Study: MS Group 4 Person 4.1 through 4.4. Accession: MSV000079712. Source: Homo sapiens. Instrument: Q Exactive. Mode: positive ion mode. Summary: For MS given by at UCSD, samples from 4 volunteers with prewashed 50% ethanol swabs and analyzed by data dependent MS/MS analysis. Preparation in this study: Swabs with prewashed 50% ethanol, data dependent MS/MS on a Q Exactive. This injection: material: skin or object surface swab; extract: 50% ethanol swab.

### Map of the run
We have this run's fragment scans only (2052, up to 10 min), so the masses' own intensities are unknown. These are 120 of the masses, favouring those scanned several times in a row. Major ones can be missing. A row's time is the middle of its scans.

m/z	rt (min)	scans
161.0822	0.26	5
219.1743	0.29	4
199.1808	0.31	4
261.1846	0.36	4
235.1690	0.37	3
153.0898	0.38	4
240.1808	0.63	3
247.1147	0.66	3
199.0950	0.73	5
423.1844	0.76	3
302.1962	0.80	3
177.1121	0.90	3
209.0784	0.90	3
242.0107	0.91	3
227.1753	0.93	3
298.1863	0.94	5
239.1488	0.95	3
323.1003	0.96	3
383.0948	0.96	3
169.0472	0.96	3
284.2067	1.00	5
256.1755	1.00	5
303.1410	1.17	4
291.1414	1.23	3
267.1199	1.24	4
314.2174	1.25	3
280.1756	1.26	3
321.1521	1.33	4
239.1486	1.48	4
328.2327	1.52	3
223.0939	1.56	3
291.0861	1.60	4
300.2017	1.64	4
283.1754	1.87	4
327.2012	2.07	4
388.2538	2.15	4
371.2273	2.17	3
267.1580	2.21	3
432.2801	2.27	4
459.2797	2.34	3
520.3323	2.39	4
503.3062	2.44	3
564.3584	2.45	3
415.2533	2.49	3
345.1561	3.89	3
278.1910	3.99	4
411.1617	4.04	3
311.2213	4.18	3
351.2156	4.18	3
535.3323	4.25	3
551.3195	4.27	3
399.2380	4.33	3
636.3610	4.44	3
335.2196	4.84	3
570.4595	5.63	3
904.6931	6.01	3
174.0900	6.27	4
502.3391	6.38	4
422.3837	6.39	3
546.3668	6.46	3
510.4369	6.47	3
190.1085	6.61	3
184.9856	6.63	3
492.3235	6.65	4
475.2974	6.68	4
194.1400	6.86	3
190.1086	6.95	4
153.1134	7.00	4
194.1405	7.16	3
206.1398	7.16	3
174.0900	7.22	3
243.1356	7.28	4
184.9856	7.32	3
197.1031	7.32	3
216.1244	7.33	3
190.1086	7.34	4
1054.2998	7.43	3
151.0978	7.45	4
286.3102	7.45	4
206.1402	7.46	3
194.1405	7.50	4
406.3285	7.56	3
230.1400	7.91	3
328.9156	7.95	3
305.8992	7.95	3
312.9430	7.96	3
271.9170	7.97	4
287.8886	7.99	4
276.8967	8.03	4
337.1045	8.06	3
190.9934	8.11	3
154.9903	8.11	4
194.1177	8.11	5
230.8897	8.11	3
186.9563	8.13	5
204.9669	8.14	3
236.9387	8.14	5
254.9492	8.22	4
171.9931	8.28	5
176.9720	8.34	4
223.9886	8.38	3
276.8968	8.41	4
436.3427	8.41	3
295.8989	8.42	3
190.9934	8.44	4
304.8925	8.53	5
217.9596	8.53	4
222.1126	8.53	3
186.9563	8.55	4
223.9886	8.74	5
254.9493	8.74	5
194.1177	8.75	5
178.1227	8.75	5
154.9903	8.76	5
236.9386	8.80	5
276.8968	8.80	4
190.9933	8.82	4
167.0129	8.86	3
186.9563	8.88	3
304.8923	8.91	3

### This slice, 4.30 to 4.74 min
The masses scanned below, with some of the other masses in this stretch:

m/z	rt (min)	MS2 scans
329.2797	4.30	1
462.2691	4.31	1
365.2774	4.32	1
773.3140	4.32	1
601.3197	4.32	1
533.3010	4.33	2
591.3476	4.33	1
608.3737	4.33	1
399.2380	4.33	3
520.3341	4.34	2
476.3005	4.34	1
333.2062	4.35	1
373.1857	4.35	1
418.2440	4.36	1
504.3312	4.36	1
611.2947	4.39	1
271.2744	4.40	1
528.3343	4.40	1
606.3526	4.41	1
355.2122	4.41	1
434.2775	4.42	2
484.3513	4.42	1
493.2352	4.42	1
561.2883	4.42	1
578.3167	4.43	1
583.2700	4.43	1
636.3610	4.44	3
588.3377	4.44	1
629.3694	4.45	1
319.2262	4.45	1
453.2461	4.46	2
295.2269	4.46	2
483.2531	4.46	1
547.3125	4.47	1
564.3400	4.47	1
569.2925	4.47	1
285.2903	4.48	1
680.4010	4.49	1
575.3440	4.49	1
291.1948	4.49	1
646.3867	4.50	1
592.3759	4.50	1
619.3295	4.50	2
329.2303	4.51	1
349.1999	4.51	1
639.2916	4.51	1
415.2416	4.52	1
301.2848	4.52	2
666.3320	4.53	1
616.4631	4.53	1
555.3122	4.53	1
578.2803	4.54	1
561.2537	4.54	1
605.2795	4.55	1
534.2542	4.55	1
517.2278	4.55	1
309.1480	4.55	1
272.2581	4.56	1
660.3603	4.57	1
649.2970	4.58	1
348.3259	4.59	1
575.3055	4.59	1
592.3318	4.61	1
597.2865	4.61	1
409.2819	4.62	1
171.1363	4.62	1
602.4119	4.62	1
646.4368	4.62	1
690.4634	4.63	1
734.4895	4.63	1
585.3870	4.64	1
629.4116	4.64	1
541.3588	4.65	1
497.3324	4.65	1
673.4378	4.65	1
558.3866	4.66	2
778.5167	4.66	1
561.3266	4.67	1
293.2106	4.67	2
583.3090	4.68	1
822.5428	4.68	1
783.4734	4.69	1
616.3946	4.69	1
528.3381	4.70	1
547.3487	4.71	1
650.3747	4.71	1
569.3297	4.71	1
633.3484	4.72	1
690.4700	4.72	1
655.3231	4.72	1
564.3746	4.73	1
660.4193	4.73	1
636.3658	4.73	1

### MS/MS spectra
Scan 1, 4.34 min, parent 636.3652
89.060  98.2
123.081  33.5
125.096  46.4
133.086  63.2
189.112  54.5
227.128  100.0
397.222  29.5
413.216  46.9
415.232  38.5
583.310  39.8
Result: Low-mass fragments fit 89.060 C4H9O2+. Commonly read as 89.060 (polyethylene glycol unit), though other structures fit. No confident formula. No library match.

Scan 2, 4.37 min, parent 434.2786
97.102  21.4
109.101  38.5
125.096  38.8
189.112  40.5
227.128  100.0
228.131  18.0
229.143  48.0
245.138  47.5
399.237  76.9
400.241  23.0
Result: Low-mass fragments fit 109.101 C8H13+, 97.102 C7H13+. No confident formula. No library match.

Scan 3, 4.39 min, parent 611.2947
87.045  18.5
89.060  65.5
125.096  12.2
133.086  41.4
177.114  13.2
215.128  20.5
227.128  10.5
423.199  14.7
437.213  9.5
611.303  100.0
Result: Low-mass fragments fit 89.060 C4H9O2+, 87.045 C4H7O2+. Commonly read as 89.060 (polyethylene glycol unit), though other structures fit. No confident formula. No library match.

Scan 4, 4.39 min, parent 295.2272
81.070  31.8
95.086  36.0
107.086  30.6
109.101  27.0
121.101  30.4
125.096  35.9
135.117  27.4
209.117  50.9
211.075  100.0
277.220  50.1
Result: Ion C18H31O3+, likely [M+H]+ of C18H30O3; structure open. Estimated probability 0.96.
Annotated peaks:
  81.070: C6H9+
  95.086: C7H11+
  107.086: C8H11+
  109.101: C8H13+
  121.101: C9H13+
  125.096: C8H13O+
  135.117: C10H15+
  209.117: C12H17O3+

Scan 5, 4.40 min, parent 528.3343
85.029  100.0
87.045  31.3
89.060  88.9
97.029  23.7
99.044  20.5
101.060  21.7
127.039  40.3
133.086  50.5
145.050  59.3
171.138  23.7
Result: [M+NH4]+ of C24H46O11; a weak lead is CCCCCCCCCCCCOC1OC(CO)C(OC2OC(CO)C(O)C(O)C2O)C(O)C1O or something close to it. Estimated probability 0.64.
Annotated peaks:
  85.029: C4H5O2+
  87.045: C4H7O2+
  89.060: C4H9O2+
  97.029: C5H5O2+
  99.044: C5H7O2+
  101.060: C5H9O2+
  127.039: C6H7O3+
  145.050: C6H9O4+
  171.138: C10H19O2+

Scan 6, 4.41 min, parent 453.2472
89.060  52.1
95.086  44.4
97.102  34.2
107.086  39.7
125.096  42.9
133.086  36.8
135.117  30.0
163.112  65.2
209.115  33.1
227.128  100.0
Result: Possibly a dimer of the ion at 227.128. Low-mass fragments fit 135.117 C10H15+, 107.086 C8H11+, 97.102 C7H13+, 95.086 C7H11+, 89.060 C4H9O2+. Commonly read as 89.060 (polyethylene glycol unit), though other structures fit. No confident formula. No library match.

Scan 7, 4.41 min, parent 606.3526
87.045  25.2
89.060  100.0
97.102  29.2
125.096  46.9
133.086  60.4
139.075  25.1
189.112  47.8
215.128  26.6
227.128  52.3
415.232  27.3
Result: Ion formula probably C29H52NO12+.
Annotated peaks:
  87.045: C4H7O2+
  89.060: C4H9O2+
  97.102: C7H13+
  125.096: C8H13O+
  139.075: C8H11O2+
  189.112: C9H17O4+
  215.128: C11H19O4+
  227.128: C12H19O4+
  415.232: C21H35O8+

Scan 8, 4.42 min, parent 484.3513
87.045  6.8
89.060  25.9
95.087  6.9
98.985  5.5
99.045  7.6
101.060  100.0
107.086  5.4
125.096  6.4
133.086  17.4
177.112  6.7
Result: Low-mass fragments fit 107.086 C8H11+, 99.045 C5H7O2+, 89.060 C4H9O2+, 87.045 C4H7O2+. Commonly read as 89.060 (polyethylene glycol unit), though other structures fit. No confident formula. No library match.

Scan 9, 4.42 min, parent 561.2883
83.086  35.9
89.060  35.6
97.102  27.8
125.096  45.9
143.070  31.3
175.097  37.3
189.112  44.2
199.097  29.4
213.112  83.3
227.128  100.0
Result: Ion formula probably C27H45O12+.
Annotated peaks:
  83.086: C6H11+
  89.060: C4H9O2+
  97.102: C7H13+
  125.096: C8H13O+
  143.070: C7H11O3+
  175.097: C8H15O4+
  189.112: C9H17O4+
  199.097: C10H15O4+
  213.112: C11H17O4+
  227.128: C12H19O4+

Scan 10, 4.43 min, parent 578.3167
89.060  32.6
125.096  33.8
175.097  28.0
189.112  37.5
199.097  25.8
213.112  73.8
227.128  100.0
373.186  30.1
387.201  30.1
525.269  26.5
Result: Ion formula probably C27H48NO12+.
Annotated peaks:
  89.060: C4H9O2+
  125.096: C8H13O+
  175.097: C8H15O4+
  189.112: C9H17O4+
  199.097: C10H15O4+
  213.112: C11H17O4+
  227.128: C12H19O4+
  373.186: C18H29O8+
  387.201: C19H31O8+
  525.269: C27H41O10+

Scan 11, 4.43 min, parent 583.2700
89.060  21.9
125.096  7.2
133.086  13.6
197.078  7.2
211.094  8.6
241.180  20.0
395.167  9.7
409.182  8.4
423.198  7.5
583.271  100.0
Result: Ion formula probably C27H44NaO12+. Another ion of the same compound would help confirm this. Estimated probability 0.71.
Annotated peaks:
  89.060: C4H9O2+
  125.096: C8H13O+
  197.078: C8H14NaO4+
  211.094: C9H16NaO4+
  241.180: C14H25O3+
  395.167: C18H28NaO8+
  409.182: C19H30NaO8+
  423.198: C20H32NaO8+
  583.271: precursor

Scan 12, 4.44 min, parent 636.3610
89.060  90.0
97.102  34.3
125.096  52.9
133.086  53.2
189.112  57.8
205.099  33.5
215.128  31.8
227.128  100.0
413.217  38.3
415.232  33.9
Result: Ion C30H54NO13+, likely [M+NH4]+ of C30H50O13; structure open. Estimated probability 0.94.
Annotated peaks:
  89.060: C4H9O2+
  97.102: C7H13+
  125.096: C8H13O+
  189.112: C9H17O4+
  215.128: C11H19O4+
  227.128: C12H19O4+
  413.217: C21H33O8+
  415.232: C21H35O8+

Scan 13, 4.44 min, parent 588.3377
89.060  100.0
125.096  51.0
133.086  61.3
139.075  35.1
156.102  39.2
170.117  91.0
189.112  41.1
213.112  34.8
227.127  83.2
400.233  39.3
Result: Ion formula probably C29H50NO11+. Estimated probability 0.59.
Annotated peaks:
  89.060: C4H9O2+
  125.096: C8H13O+
  139.075: C8H11O2+
  156.102: C8H14NO2+
  170.117: C9H16NO2+
  189.112: C9H17O4+
  213.112: C11H17O4+
  227.127: C12H19O4+
  400.233: C20H34NO7+

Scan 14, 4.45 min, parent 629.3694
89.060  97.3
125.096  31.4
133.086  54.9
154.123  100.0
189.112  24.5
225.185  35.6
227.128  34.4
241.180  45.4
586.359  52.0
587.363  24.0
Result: Low-mass fragments fit 89.060 C4H9O2+. Commonly read as 89.060 (polyethylene glycol unit), though other structures fit. No confident formula. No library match.

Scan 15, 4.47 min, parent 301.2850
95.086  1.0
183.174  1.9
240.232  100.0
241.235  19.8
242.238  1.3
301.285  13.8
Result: Likely lauramidopropyl dimethylamine oxide, CCCCCCCCCCCC(=O)NCCC[N+](C)(C)[O-] or a close isomer (C17H36N2O2, [M+H]+). Estimated probability 0.76. Class: Fatty Acyls.
Annotated peaks:
  240.232: C15H30NO+
  301.285: precursor

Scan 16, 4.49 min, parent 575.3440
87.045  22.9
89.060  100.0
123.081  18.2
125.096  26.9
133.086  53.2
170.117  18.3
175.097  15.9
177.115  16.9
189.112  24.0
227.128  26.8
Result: Ion formula probably C30H47N4O7+. This spectrum alone may not be enough to confirm it. Estimated probability 0.54.
Annotated peaks:
  87.045: C4H7O2+
  123.081: C8H11O+
  125.096: C8H13O+
  170.117: C9H16NO2+
  175.097: C8H15O4+
  189.112: C9H17O4+
  227.128: C12H19O4+

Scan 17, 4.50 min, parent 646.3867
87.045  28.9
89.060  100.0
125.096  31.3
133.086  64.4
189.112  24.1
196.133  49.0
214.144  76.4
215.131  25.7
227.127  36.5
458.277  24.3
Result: Low-mass fragments fit 89.060 C4H9O2+, 87.045 C4H7O2+. Commonly read as 89.060 (polyethylene glycol unit), though other structures fit. No confident formula. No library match.

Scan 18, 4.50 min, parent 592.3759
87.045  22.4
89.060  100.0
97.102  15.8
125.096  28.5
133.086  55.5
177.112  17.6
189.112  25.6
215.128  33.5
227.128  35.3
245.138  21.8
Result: Low-mass fragments fit 97.102 C7H13+, 89.060 C4H9O2+, 87.045 C4H7O2+. Commonly read as 89.060 (polyethylene glycol unit), though other structures fit. No confident formula. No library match.

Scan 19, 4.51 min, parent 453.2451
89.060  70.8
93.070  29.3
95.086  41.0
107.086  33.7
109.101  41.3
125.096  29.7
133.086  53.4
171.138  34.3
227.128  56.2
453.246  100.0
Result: Possibly a dimer of the ion at 227.128. Low-mass fragments fit 109.101 C8H13+, 107.086 C8H11+, 95.086 C7H11+, 93.070 C7H9+, 89.060 C4H9O2+. Commonly read as 89.060 (polyethylene glycol unit), though other structures fit. No confident formula. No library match.

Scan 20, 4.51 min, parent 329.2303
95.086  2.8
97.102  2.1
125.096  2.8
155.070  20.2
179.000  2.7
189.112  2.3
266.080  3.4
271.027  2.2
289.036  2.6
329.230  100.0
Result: Low-mass fragments fit 97.102 C7H13+, 95.086 C7H11+. No confident formula. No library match.

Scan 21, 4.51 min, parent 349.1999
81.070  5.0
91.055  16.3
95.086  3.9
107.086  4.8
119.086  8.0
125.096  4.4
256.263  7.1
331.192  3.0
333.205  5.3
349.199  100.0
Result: Ion formula probably C20H29O5+. This scan alone may not settle the call. Estimated probability 0.85.
Annotated peaks:
  81.070: C6H9+
  91.055: C7H7+
  95.086: C7H11+
  107.086: C8H11+
  119.086: C9H11+
  125.096: C8H13O+
  331.192: C20H27O4+
  349.199: precursor

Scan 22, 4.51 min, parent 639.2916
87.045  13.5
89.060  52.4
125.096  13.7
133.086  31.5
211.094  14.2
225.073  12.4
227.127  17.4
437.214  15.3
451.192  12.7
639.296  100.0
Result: Low-mass fragments fit 89.060 C4H9O2+, 87.045 C4H7O2+. Commonly read as 89.060 (polyethylene glycol unit), though other structures fit. Tentative formulas, best first: C37H44NaO8+, score 0.11. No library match.

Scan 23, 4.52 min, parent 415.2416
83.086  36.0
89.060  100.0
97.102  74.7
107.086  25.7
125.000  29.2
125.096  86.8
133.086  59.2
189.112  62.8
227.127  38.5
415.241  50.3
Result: Low-mass fragments fit 107.086 C8H11+, 97.102 C7H13+, 89.060 C4H9O2+, 83.086 C6H11+. Commonly read as 89.060 (polyethylene glycol unit), though other structures fit. No confident formula. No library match.

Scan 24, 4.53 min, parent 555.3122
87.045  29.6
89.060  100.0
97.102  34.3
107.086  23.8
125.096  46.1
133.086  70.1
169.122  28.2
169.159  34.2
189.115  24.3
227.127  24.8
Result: Ion formula probably C27H48NaO10+.
Annotated peaks:
  87.045: C4H7O2+
  89.060: C4H9O2+
  97.102: C7H13+
  107.086: C8H11+
  125.096: C8H13O+
  169.122: C10H17O2+
  169.159: C11H21O+
  227.127: C12H19O4+

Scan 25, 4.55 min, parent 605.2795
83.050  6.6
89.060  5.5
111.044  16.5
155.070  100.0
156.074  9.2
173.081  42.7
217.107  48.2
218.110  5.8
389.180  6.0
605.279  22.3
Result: Ion C28H45O14+, likely [M+H]+ of C28H44O14; structure open. Estimated probability 0.71.
Annotated peaks:
  83.050: C5H7O+
  89.060: C4H9O2+
  111.044: C6H7O2+
  155.070: C8H11O3+
  173.081: C8H13O4+
  217.107: C10H17O5+
  389.180: C18H29O9+
  605.279: precursor

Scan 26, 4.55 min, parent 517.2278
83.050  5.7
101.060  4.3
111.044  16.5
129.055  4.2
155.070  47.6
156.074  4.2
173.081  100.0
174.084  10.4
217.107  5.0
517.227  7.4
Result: Ion C24H37O12+, likely [M+H]+ of C24H36O12; structure open. Estimated probability 0.81. Class: Carboxylic acids and derivatives.
Ranked candidates for C24H36O12 [M+H]+:
  0.20 O=C1CCCCC(=O)OCCOC(=O)CCCCC(=O)OCCOC(=O)CCCCC(=O)OCCO1 (in silico)
  0.80 something else
Annotated peaks:
  83.050: C5H7O+
  101.060: C5H9O2+
  111.044: C6H7O2+
  129.055: C6H9O3+
  155.070: C8H11O3+
  173.081: C8H13O4+
  217.107: C10H17O5+
  517.227: precursor

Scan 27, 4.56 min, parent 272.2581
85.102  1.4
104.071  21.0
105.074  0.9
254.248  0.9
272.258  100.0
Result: Likely 2-(Dodecyldimethylammonio)acetate, CCCCCCCCCCCC[N+](C)(C)CC(=O)[O-] or a close isomer (C16H33NO2, [M+H]+). Estimated probability 0.79. Class: Carboxylic acids and derivatives.
Annotated peaks:
  85.102: C6H13+
  104.071: C4H10NO2+
  254.248: C16H32NO+
  272.258: precursor

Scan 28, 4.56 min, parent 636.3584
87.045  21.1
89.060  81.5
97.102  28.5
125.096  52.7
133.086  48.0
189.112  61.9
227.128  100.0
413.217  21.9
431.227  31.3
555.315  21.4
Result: Ion formula probably C30H54NO13+.
Annotated peaks:
  87.045: C4H7O2+
  89.060: C4H9O2+
  97.102: C7H13+
  125.096: C8H13O+
  189.112: C9H17O4+
  227.128: C12H19O4+
  413.217: C21H33O8+
  431.227: C21H35O9+
  555.315: C29H47O10+

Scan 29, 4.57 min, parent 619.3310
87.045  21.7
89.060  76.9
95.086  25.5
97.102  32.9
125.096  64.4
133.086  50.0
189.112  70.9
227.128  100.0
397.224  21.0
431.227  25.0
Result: Appears at about the same time as scan 12, and together they fit one molecule, C30H50O13, as [M+NH4]+ there and [M+H]+ here. That would make the ion C30H51O13+.
Annotated peaks:
  87.045: C4H7O2+
  89.060: C4H9O2+
  95.086: C7H11+
  97.102: C7H13+
  125.096: C8H13O+
  189.112: C9H17O4+
  227.128: C12H19O4+
  397.224: C21H33O7+
  431.227: C21H35O9+

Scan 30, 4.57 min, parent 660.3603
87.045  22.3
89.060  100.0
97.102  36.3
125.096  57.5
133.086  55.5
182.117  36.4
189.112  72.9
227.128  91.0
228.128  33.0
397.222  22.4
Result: Ion C32H54NO13+, likely [M+H]+ of C32H53NO13; structure open. This scan alone may not settle the call. Estimated probability 0.75.
Annotated peaks:
  87.045: C4H7O2+
  89.060: C4H9O2+
  97.102: C7H13+
  125.096: C8H13O+
  182.117: C10H16NO2+
  189.112: C9H17O4+
  227.128: C12H19O4+
  397.222: C21H33O7+

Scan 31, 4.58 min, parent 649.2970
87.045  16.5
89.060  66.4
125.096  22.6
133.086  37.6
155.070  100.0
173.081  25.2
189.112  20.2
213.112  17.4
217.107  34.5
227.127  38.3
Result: Low-mass fragments fit 89.060 C4H9O2+, 87.045 C4H7O2+. Commonly read as 89.060 (polyethylene glycol unit), though other structures fit. No confident formula. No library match.

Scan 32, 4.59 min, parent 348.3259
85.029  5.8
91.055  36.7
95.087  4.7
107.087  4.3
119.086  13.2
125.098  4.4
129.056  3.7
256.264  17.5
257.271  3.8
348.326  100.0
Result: Ion C23H42NO+, likely [M]+ of C23H42NO; structure open. Estimated probability 0.78. Class: Benzene and substituted derivatives. This scan alone may not settle the call.
Annotated peaks:
  91.055: C7H7+
  119.086: C9H11+
  256.264: C16H34NO+
  348.326: precursor

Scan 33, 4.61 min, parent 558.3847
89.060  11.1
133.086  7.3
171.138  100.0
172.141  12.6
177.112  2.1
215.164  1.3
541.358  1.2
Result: [M+NH4]+ of C26H52O11, probably CCCCCCCC(=O)OCCOCCOCCOCCOCCOCCOCCOCCOCCO. Estimated probability 0.74. Class: Fatty Acyls.
Ranked candidates for C26H52O11 [M+NH4]+:
  0.74 CCCCCCCC(=O)OCCOCCOCCOCCOCCOCCOCCOCCOCCO
  0.05 CCCCC(CC)C(=O)OCCOCCOCCOCCOCCOCCOCCOCCOCCO
  0.21 something else
Annotated peaks:
  89.060: C4H9O2+
  171.138: C10H19O2+

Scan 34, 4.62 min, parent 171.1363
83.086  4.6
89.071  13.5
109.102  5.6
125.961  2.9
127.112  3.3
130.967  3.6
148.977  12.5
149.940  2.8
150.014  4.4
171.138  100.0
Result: Low-mass fragments fit 109.102 C8H13+. No confident formula. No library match.

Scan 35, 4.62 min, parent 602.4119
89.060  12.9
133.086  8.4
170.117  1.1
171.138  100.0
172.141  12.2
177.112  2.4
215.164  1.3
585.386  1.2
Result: Ion formula probably C28H60NO12+. Another ion of the same compound would help confirm this. Estimated probability 0.87.
Annotated peaks:
  89.060: C4H9O2+
  171.138: C10H19O2+

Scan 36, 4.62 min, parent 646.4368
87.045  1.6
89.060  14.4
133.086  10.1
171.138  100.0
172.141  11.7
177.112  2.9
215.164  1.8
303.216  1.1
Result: [M+NH4]+ of C30H60O13, probably CCCCCCCC(=O)OCCOCCOCCOCCOCCOCCOCCOCCOCCOCCOCCO. Estimated probability 0.73. Class: Fatty Acyls.
Ranked candidates for C30H60O13 [M+NH4]+:
  0.73 CCCCCCCC(=O)OCCOCCOCCOCCOCCOCCOCCOCCOCCOCCOCCO
  0.07 CCCCC(CC)C(=O)OCCOCCOCCOCCOCCOCCOCCOCCOCCOCCOCCO
  0.20 something else
Annotated peaks:
  89.060: C4H9O2+
  171.138: C10H19O2+

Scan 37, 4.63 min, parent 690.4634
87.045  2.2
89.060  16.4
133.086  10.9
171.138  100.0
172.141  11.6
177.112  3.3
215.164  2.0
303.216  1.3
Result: [M+NH4]+ of C32H64O14, probably CCCCCCCC(=O)OCCOCCOCCOCCOCCOCCOCCOCCOCCOCCOCCOCCO. Estimated probability 0.77. Class: Fatty Acyls.
Ranked candidates for C32H64O14 [M+NH4]+:
  0.77 CCCCCCCC(=O)OCCOCCOCCOCCOCCOCCOCCOCCOCCOCCOCCOCCO
  0.23 something else
Annotated peaks:
  89.060: C4H9O2+
  171.138: C10H19O2+

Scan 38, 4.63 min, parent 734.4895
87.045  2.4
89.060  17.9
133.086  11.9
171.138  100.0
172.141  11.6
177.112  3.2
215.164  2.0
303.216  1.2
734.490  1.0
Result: [M+NH4]+ of C34H68O15, probably CCCCCCCC(=O)OCCOCCOCCOCCOCCOCCOCCOCCOCCOCCOCCOCCOCCO. Estimated probability 0.74. Class: Fatty Acyls.
Ranked candidates for C34H68O15 [M+NH4]+:
  0.74 CCCCCCCC(=O)OCCOCCOCCOCCOCCOCCOCCOCCOCCOCCOCCOCCOCCO
  0.04 CCCCC(CC)C(=O)OCCOCCOCCOCCOCCOCCOCCOCCOCCOCCOCCOCCOCCO
  0.22 something else
Annotated peaks:
  89.060: C4H9O2+
  171.138: C10H19O2+
  734.490: precursor

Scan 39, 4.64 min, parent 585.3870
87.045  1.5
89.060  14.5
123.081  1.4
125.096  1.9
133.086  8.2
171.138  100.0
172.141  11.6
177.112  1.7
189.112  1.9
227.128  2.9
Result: Tentatively CCCCCCCC(=O)OCCOCCOCCOCCOCCOCCOCCOCCOCCOCCO (C28H56O12, [M+H]+). Estimated probability 0.55.
Ranked candidates for C28H56O12 [M+H]+:
  0.55 CCCCCCCC(=O)OCCOCCOCCOCCOCCOCCOCCOCCOCCOCCO
  0.11 CCCCC(CC)C(=O)OCCOCCOCCOCCOCCOCCOCCOCCOCCOCCO
  0.34 something else
Annotated peaks:
  89.060: C4H9O2+
  171.138: C10H19O2+

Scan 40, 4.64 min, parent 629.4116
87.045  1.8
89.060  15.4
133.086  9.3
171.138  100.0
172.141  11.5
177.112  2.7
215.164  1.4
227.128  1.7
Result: Appears at about the same time as scan 36, and the two masses fit one molecule, C30H60O13, as [M+NH4]+ there and [M+H]+ here. Tentatively CCCCCCCC(=O)OCCOCCOCCOCCOCCOCCOCCOCCOCCOCCOCCO (C30H60O13, [M+H]+). Estimated probability 0.68. Class: Fatty Acyls.
Ranked candidates for C30H60O13 [M+H]+:
  0.68 CCCCCCCC(=O)OCCOCCOCCOCCOCCOCCOCCOCCOCCOCCOCCO
  0.07 CCCCC(CC)C(=O)OCCOCCOCCOCCOCCOCCOCCOCCOCCOCCOCCO
  0.25 something else
Annotated peaks:
  89.060: C4H9O2+
  171.138: C10H19O2+

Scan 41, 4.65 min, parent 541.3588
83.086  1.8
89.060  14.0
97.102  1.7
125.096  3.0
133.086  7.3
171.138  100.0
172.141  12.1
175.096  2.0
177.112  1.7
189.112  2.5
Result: Comes out with scan 33, and together they fit one molecule, C26H52O11, as [M+NH4]+ there and [M+H]+ here. Tentatively CCCCCCCC(=O)OCCOCCOCCOCCOCCOCCOCCOCCOCCO (C26H52O11, [M+H]+). Estimated probability 0.51. Class: Fatty Acyls.
Ranked candidates for C26H52O11 [M+H]+:
  0.51 CCCCCCCC(=O)OCCOCCOCCOCCOCCOCCOCCOCCOCCO
  0.14 CCCCC(CC)C(=O)OCCOCCOCCOCCOCCOCCOCCOCCOCCO
  0.35 something else
Annotated peaks:
  89.060: C4H9O2+
  171.138: C10H19O2+

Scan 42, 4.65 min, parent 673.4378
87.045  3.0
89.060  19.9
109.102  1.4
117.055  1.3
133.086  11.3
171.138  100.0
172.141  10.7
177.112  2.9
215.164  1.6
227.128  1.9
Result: Elutes with scan 37, and the two masses fit one molecule, C32H64O14, as [M+NH4]+ there and [M+H]+ here. Tentatively CCCCCCCC(=O)OCCOCCOCCOCCOCCOCCOCCOCCOCCOCCOCCOCCO (C32H64O14, [M+H]+). Estimated probability 0.69. Class: Fatty Acyls.
Ranked candidates for C32H64O14 [M+H]+:
  0.69 CCCCCCCC(=O)OCCOCCOCCOCCOCCOCCOCCOCCOCCOCCOCCOCCO
  0.08 CCCCC(CC)C(=O)OCCOCCOCCOCCOCCOCCOCCOCCOCCOCCOCCOCCO
  0.23 something else
Annotated peaks:
  89.060: C4H9O2+
  171.138: C10H19O2+

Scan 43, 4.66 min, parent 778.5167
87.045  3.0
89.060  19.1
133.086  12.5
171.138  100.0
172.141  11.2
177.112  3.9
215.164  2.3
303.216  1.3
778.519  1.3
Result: [M+NH4]+ of C36H72O16, probably CCCCCCCC(=O)OCCOCCOCCOCCOCCOCCOCCOCCOCCOCCOCCOCCOCCOCCO. Estimated probability 0.72. Class: Fatty Acyls.
Ranked candidates for C36H72O16 [M+NH4]+:
  0.72 CCCCCCCC(=O)OCCOCCOCCOCCOCCOCCOCCOCCOCCOCCOCCOCCOCCOCCO
  0.04 CCCCC(CC)C(=O)OCCOCCOCCOCCOCCOCCOCCOCCOCCOCCOCCOCCOCCOCCO
  0.24 something else
Annotated peaks:
  89.060: C4H9O2+
  171.138: C10H19O2+
  778.519: precursor

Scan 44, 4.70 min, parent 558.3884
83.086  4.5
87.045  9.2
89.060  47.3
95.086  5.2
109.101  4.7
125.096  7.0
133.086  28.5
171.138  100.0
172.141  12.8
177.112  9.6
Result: Tentatively CCCCCCCC(=O)OCCOCCOCCOCCOCCOCCOCCOCCOCCO (C26H52O11, [M+NH4]+). Estimated probability 0.60.
Ranked candidates for C26H52O11 [M+NH4]+:
  0.60 CCCCCCCC(=O)OCCOCCOCCOCCOCCOCCOCCOCCOCCO
  0.04 CCCCC(CC)C(=O)OCCOCCOCCOCCOCCOCCOCCOCCOCCO
  0.36 something else
Annotated peaks:
  83.086: C6H11+
  87.045: C4H7O2+
  89.060: C4H9O2+
  95.086: C7H11+
  109.101: C8H13+
  125.096: C8H13O+
  171.138: C10H19O2+

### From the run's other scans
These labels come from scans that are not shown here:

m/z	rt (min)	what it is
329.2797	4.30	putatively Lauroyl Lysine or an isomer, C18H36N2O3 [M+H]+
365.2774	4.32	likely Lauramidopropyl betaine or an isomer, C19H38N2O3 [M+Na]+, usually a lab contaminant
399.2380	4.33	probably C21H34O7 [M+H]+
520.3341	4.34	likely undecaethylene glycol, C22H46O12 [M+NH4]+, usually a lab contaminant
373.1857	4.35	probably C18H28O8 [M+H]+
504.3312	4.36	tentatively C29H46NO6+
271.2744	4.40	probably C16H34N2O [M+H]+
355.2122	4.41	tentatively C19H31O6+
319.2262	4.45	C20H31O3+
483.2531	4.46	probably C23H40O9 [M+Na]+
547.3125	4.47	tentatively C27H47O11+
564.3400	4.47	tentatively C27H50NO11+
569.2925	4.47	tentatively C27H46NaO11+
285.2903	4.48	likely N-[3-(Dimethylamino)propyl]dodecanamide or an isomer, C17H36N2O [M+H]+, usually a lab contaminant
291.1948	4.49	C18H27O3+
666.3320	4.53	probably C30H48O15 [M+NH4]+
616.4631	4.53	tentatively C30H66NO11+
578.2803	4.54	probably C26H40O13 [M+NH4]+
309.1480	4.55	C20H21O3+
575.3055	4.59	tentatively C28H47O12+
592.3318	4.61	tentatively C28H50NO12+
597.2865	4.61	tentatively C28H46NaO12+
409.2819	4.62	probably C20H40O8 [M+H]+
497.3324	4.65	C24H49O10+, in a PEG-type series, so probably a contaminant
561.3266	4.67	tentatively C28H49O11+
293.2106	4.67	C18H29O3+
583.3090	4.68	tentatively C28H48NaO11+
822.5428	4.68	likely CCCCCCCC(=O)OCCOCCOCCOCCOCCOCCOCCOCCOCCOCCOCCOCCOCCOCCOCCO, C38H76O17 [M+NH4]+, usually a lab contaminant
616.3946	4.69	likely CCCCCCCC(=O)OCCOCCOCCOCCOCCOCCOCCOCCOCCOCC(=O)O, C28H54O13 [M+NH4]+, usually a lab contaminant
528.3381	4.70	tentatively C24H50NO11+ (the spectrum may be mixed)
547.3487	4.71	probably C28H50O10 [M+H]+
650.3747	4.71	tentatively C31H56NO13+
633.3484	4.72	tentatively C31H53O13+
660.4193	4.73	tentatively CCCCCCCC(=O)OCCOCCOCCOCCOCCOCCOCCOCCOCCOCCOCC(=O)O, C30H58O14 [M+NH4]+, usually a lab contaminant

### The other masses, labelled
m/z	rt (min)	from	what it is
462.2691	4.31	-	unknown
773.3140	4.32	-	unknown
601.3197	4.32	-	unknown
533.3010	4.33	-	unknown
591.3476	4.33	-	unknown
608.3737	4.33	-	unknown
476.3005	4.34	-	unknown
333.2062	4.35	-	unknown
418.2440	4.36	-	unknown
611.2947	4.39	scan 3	unknown
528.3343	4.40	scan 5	tentatively CCCCCCCCCCCCOC1OC(CO)C(OC2OC(CO)C(O)C(O)C2O)C(O)C1O or an isomer, C24H46O11 [M+NH4]+, usually a lab contaminant
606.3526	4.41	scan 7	tentatively C29H52NO12+
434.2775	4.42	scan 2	unknown
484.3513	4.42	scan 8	unknown
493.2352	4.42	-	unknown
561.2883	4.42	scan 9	tentatively C27H45O12+
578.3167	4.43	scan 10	tentatively C27H48NO12+
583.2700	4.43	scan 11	tentatively C27H44NaO12+
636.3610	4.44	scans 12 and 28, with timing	probably [M+NH4]+ of the molecule that gives 619.3295 (C30H50O13)
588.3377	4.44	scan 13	tentatively C29H50NO11+
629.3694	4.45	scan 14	unknown
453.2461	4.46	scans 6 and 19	unknown
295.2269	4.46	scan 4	probably C18H30O3 [M+H]+
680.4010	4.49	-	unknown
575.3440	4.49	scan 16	tentatively C30H47N4O7+
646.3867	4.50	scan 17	unknown
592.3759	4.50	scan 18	unknown
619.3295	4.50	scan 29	probably C30H50O13 [M+H]+
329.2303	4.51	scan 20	unknown
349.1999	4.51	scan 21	tentatively C20H29O5+
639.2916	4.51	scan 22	unknown
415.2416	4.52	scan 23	unknown
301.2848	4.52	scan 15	likely lauramidopropyl dimethylamine oxide or an isomer, C17H36N2O2 [M+H]+, usually a lab contaminant
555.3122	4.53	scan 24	tentatively C27H48NaO10+
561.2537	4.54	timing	probably [M+H]+ of the molecule that gives 578.2803 (C26H40O13)
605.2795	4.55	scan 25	probably C28H44O14 [M+H]+
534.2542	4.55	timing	probably [M+NH4]+ of the molecule that gives 517.2278 (C24H36O12)
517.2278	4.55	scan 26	probably C24H36O12 [M+H]+
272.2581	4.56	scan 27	likely 2-(Dodecyldimethylammonio)acetate or an isomer, C16H33NO2 [M+H]+, usually a lab contaminant
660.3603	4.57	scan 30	probably C32H53NO13 [M+H]+
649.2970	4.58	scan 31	unknown
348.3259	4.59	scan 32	probably C23H42NO [M]+
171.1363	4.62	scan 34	unknown
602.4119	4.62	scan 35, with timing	probably [M+NH4]+ of the molecule that gives 585.3870 (tentatively CCCCCCCC(=O)OCCOCCOCCOCCOCCOCCOCCOCCOCCOCCO), usually a lab contaminant
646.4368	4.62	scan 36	likely CCCCCCCC(=O)OCCOCCOCCOCCOCCOCCOCCOCCOCCOCCOCCO, C30H60O13 [M+NH4]+, usually a lab contaminant
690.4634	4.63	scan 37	likely CCCCCCCC(=O)OCCOCCOCCOCCOCCOCCOCCOCCOCCOCCOCCOCCO, C32H64O14 [M+NH4]+, usually a lab contaminant
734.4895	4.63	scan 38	likely CCCCCCCC(=O)OCCOCCOCCOCCOCCOCCOCCOCCOCCOCCOCCOCCOCCO, C34H68O15 [M+NH4]+, usually a lab contaminant
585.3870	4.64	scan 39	tentatively CCCCCCCC(=O)OCCOCCOCCOCCOCCOCCOCCOCCOCCOCCO, C28H56O12 [M+H]+, usually a lab contaminant
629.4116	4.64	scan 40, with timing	probably [M+H]+ of the molecule that gives 646.4368 (C30H60O13), usually a lab contaminant
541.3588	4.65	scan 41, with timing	probably [M+H]+ of the molecule that gives 558.3866 (likely CCCCCCCC(=O)OCCOCCOCCOCCOCCOCCOCCOCCOCCO), usually a lab contaminant
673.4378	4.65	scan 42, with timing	probably [M+H]+ of the molecule that gives 690.4634 (C32H64O14), usually a lab contaminant
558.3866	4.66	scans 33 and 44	likely CCCCCCCC(=O)OCCOCCOCCOCCOCCOCCOCCOCCOCCO, C26H52O11 [M+NH4]+, usually a lab contaminant
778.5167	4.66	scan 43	likely CCCCCCCC(=O)OCCOCCOCCOCCOCCOCCOCCOCCOCCOCCOCCOCCOCCOCCO, C36H72O16 [M+NH4]+, usually a lab contaminant
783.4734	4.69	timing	probably [M+Na]+ of the molecule that gives 778.5167 (C36H72O16), usually a lab contaminant
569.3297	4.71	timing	probably [M+Na]+ of the molecule that gives 547.3487 (C28H50O10)
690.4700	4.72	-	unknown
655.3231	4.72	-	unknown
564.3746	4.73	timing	probably [M+NH4]+ of the molecule that gives 547.3487 (C28H50O10)
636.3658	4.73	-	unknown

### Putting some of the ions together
- At 4.50 min, 2 masses probably come from one molecule, C30H50O13: 619.3295 [M+H]+ and 636.3610 [M+NH4]+.
- At 4.54 min, 2 masses probably come from one molecule, C26H40O13: 578.2803 [M+NH4]+ and 561.2537 [M+H]+.
- At 4.55 min, 2 masses probably come from one molecule, C24H36O12: 517.2278 [M+H]+ and 534.2542 [M+NH4]+.
- At 4.62 min, 2 masses probably come from one molecule, likely CCCCCCCC(=O)OCCOCCOCCOCCOCCOCCOCCOCCOCCOCCOCCO (C30H60O13), usually a lab contaminant: 646.4368 [M+NH4]+ and 629.4116 [M+H]+.
- At 4.63 min, 2 masses probably come from one molecule, likely CCCCCCCC(=O)OCCOCCOCCOCCOCCOCCOCCOCCOCCOCCOCCOCCO (C32H64O14), usually a lab contaminant: 690.4634 [M+NH4]+ and 673.4378 [M+H]+.
- At 4.64 min, 2 masses probably come from one molecule, tentatively CCCCCCCC(=O)OCCOCCOCCOCCOCCOCCOCCOCCOCCOCCO (C28H56O12), usually a lab contaminant: 585.3870 [M+H]+ and 602.4119 [M+NH4]+.
- At 4.66 min, 2 masses probably come from one molecule, likely CCCCCCCC(=O)OCCOCCOCCOCCOCCOCCOCCOCCOCCO (C26H52O11), usually a lab contaminant: 558.3866 [M+NH4]+ and 541.3588 [M+H]+.
- At 4.66 min, 2 masses probably come from one molecule, likely CCCCCCCC(=O)OCCOCCOCCOCCOCCOCCOCCOCCOCCOCCOCCOCCOCCOCCO (C36H72O16), usually a lab contaminant: 778.5167 [M+NH4]+ and 783.4734 [M+Na]+.
- At 4.71 min, 3 masses probably come from one molecule, C28H50O10: 547.3487 [M+H]+, 569.3297 [M+Na]+ and 564.3746 [M+NH4]+.